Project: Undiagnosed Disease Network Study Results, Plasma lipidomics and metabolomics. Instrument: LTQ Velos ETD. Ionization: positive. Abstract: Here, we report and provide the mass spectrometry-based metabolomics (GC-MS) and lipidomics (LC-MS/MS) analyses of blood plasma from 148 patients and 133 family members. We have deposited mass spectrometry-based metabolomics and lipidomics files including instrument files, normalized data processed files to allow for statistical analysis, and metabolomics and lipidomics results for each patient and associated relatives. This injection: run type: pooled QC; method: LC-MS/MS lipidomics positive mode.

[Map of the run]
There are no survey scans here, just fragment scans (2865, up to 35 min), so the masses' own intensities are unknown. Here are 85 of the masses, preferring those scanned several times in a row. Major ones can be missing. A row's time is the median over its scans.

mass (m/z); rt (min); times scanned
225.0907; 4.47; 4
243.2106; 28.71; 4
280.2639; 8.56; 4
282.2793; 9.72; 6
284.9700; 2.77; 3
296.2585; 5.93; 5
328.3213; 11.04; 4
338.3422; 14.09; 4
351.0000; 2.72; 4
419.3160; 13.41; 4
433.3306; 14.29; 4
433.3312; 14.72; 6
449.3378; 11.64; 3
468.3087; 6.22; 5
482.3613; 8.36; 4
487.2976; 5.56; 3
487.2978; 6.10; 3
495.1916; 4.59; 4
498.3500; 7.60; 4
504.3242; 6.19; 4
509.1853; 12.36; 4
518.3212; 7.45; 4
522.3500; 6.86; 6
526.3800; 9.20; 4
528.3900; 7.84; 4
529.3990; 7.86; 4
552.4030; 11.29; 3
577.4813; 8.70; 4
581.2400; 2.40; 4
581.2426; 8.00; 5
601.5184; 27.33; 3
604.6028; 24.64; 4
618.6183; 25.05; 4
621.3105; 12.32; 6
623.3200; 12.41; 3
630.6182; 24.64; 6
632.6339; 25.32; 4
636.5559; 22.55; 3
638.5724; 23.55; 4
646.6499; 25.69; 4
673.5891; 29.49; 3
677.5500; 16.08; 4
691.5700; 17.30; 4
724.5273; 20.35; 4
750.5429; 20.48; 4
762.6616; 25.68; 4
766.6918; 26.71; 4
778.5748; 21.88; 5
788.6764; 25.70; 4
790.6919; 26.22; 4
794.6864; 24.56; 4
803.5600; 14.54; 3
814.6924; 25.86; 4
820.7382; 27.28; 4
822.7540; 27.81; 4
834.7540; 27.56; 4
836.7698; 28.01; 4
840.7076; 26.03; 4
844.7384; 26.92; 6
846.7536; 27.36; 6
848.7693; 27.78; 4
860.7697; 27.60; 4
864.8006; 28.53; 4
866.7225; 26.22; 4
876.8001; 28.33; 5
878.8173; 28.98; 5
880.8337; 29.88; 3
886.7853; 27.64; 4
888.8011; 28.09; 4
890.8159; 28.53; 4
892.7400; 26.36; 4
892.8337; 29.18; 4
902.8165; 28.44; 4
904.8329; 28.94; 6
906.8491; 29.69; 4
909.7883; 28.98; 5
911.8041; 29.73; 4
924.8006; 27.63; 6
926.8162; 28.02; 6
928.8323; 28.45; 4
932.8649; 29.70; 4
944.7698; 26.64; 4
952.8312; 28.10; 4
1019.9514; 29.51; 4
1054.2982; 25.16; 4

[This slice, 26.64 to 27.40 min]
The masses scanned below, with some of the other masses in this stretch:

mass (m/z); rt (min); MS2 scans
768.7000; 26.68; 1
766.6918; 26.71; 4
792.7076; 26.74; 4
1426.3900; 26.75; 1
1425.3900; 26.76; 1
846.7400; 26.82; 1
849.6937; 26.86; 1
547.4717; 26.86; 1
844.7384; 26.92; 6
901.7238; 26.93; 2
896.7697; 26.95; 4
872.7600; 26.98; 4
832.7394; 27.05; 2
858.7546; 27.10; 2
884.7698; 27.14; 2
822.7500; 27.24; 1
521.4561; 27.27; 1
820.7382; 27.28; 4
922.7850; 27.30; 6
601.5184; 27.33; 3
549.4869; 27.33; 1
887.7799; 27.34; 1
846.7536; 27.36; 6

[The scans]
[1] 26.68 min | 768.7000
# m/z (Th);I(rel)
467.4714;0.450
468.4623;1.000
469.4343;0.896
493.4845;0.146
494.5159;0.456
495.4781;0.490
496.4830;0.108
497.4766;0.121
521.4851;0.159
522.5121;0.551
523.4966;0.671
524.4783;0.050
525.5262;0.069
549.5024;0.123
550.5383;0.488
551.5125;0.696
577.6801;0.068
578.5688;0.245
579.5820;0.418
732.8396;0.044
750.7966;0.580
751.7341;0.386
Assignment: Best ion formula, uncertain: C47H92NO6+. What was isolated is the M+2 isotope of that ion.

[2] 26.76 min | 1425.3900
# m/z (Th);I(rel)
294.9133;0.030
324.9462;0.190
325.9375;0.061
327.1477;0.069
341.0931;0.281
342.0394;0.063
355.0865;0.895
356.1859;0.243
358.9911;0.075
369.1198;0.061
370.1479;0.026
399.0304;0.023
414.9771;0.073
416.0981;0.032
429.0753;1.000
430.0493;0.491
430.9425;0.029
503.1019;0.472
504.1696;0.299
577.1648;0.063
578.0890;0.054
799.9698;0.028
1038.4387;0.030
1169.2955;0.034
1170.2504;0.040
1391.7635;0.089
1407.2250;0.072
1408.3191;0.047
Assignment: Likely siloxane background ion. This scan alone may not settle the call. Estimated probability 0.93.

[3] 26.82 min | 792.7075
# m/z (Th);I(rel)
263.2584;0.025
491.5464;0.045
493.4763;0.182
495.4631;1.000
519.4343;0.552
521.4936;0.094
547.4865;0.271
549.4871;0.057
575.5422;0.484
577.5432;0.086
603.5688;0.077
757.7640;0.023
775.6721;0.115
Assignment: The ion is C49H94NO6+. Estimated probability 1.00. Likely class: Glycerolipids.
Annotated peaks:
  m/z 521.4936 C34H65O3+
  m/z 549.4871 C35H65O4+
  m/z 575.5422 C38H71O3+
  m/z 603.5688 C40H75O3+

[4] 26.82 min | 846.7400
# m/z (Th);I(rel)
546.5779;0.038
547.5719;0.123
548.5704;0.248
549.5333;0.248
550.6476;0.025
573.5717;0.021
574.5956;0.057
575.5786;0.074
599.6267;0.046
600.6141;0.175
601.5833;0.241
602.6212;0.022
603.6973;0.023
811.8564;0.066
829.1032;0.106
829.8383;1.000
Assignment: Best ion formula, uncertain: C53H98NO6+. What was isolated is the M+2 isotope of that ion.

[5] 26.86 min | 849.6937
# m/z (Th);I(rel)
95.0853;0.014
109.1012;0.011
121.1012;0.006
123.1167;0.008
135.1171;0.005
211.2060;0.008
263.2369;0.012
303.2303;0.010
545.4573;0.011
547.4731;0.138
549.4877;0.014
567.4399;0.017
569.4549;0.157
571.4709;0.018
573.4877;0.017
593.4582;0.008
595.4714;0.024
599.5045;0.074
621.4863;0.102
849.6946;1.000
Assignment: Best ion formula, uncertain: C53H94NaO6+.
Annotated peaks:
  m/z 95.0853 C7H11+
  m/z 109.1012 C8H13+
  m/z 123.1167 C9H15+
  m/z 211.2060 C14H27O+
  m/z 263.2369 C18H31O+
  m/z 303.2303 C18H32NaO2+
  m/z 547.4731 C35H63O4+
  m/z 621.4863 C39H66NaO4+
  m/z 849.6946 C53H94NaO6+ (precursor)

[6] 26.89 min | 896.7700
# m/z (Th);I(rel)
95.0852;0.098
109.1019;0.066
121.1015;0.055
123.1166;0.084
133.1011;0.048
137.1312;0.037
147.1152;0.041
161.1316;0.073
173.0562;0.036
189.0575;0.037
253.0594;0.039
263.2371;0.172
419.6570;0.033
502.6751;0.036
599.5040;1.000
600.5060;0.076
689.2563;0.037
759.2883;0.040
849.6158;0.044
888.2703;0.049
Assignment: Level 3: TG 54:6 | C57H98O6 | [M+NH4]+. Only the total of carbons and double bonds is known.
Annotated peaks:
  m/z 95.0852 C7H11+
  m/z 109.1019 C8H13+
  m/z 121.1015 C9H13+
  m/z 123.1166 C9H15+
  m/z 133.1011 C10H13+
  m/z 263.2371 C18H31O+
  m/z 599.5040 C39H67O4+

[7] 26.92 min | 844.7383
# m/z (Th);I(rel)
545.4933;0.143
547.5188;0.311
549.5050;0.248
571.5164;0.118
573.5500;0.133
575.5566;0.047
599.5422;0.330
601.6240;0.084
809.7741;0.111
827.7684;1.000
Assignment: The ion is C53H98NO6+. This scan alone may not settle the call.

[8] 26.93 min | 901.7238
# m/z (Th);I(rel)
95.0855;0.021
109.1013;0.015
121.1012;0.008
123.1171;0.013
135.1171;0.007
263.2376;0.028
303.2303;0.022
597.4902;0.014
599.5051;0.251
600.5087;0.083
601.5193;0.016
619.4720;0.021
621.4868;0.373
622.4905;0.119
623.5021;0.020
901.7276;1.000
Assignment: Comes out with scan 6, and the two masses fit one molecule, C57H98O6, as [M+NH4]+ there and [M+Na]+ here. That would make the ion C57H98NaO6+.
Annotated peaks:
  m/z 95.0855 C7H11+
  m/z 263.2376 C18H31O+
  m/z 303.2303 C18H32NaO2+
  m/z 599.5051 C39H67O4+
  m/z 901.7276 C57H98NaO6+ (precursor)

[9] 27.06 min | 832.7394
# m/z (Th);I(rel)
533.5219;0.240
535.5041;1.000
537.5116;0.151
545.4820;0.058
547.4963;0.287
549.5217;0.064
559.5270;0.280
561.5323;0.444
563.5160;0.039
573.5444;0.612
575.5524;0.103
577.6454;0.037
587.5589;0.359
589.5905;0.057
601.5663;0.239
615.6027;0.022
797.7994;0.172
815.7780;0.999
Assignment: Best ion formula, uncertain: C52H98NO6+.

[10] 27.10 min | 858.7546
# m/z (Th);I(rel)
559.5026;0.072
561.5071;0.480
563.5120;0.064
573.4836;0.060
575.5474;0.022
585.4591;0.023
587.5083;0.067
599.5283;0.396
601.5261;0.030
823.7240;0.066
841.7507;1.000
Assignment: Best ion formula, uncertain: C54H100NO6+. Estimated probability 0.77.
Annotated peaks:
  m/z 561.5071 C33H69O6+
  m/z 599.5283 C39H69NO3+•
  m/z 841.7507 C54H99NO5+•

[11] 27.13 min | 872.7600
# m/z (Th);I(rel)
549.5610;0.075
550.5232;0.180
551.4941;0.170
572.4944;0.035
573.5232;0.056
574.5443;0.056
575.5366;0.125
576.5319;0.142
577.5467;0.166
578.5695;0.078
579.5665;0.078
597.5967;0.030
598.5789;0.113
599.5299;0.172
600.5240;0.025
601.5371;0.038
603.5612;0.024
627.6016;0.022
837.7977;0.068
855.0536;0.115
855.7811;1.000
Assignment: The ion is C55H100NO6+. What was isolated is the M+2 isotope of that ion.

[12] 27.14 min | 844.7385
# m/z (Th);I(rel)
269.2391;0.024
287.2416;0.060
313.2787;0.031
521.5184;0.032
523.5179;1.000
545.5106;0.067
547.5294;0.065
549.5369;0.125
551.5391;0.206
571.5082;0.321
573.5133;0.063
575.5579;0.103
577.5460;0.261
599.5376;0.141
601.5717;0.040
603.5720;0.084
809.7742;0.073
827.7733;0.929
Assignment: The ion is C53H98NO6+. This scan alone may not settle the call.

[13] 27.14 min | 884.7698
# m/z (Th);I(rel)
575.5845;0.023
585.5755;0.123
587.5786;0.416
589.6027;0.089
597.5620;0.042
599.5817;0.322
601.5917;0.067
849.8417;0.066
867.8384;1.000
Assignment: The ion is C56H102NO6+. Much of the strong signal is not assigned to this ion.

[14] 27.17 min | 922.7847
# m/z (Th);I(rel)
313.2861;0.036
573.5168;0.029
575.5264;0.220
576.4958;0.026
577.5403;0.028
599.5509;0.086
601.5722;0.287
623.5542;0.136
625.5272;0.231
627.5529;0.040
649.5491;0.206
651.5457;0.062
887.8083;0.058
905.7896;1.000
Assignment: The ion is C59H104NO6+. This scan alone may not settle the call.

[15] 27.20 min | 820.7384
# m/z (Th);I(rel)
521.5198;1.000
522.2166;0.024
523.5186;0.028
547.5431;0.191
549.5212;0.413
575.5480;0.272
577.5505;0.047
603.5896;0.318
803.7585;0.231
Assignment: The ion is C51H98NO6+. This scan alone may not settle the call.

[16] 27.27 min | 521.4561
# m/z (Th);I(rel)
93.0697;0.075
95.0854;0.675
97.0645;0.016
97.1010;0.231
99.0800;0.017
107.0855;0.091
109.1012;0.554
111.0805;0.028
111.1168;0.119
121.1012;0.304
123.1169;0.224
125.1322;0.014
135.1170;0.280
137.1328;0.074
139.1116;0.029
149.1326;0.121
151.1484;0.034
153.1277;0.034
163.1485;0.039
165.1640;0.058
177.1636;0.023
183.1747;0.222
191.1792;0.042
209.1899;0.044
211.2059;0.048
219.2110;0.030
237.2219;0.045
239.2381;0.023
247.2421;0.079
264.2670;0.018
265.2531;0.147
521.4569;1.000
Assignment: Likely formula C33H62O5 ([M+H-H2O]+, ion C33H61O4+). Estimated probability 0.95. Likely class: Glycerolipids.
Annotated peaks:
  m/z 93.0697 C7H9+
  m/z 95.0854 C7H11+
  m/z 97.1010 C7H13+
  m/z 107.0855 C8H11+
  m/z 109.1012 C8H13+
  m/z 111.0805 C7H11O+
  m/z 111.1168 C8H15+
  m/z 121.1012 C9H13+
  m/z 123.1169 C9H15+
  m/z 135.1170 C10H15+
  m/z 137.1328 C10H17+
  m/z 139.1116 C9H15O+
  m/z 149.1326 C11H17+
  m/z 151.1484 C11H19+
  m/z 153.1277 C10H17O+
  m/z 163.1485 C12H19+
  m/z 165.1640 C12H21+
  m/z 183.1747 C12H23O+
  m/z 191.1792 C14H23+
  m/z 209.1899 C14H25O+
  m/z 211.2059 C14H27O+
  m/z 219.2110 C16H27+
  m/z 237.2219 C16H29O+
  m/z 247.2421 C18H31+
  m/z 265.2531 C18H33O+
  m/z 521.4569 C33H61O4+ (precursor)

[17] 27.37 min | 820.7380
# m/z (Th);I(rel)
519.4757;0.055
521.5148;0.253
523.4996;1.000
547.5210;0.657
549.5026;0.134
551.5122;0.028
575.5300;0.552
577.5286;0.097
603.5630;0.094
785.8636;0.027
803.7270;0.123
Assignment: The ion is C51H98NO6+. This scan alone may not settle the call.

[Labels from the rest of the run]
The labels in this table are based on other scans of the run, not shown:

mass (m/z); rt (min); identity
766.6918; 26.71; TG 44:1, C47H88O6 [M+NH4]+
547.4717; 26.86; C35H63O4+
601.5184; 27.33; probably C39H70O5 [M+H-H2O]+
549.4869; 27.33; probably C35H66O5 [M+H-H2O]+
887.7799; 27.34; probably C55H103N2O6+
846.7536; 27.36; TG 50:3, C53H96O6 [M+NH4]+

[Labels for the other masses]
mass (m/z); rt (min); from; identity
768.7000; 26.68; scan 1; perhaps an isotope peak of C47H92NO6+
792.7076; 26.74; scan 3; C49H94NO6+
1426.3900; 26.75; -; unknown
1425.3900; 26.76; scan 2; probably a siloxane background ion
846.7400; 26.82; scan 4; perhaps an isotope peak of C53H98NO6+
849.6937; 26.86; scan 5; tentatively C53H94NaO6+
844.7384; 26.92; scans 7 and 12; probably C53H98NO6+
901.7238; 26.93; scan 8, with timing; probably [M+Na]+ of the molecule that gives 896.7697 (TG 54:6)
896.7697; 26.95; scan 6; TG 54:6, C57H98O6 [M+NH4]+
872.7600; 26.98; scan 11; perhaps an isotope peak of C55H100NO6+
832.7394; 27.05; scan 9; tentatively C52H98NO6+
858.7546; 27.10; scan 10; tentatively C54H100NO6+
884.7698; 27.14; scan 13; probably C56H102NO6+ (the spectrum may be mixed)
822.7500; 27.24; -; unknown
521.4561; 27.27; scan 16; probably C33H62O5 [M+H-H2O]+
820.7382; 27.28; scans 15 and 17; probably C51H98NO6+
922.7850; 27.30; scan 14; probably C59H104NO6+

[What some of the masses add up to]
- At 26.95 min, 2 masses probably come from one molecule, TG 54:6 (C57H98O6): 896.7697 [M+NH4]+ and 901.7238 [M+Na]+.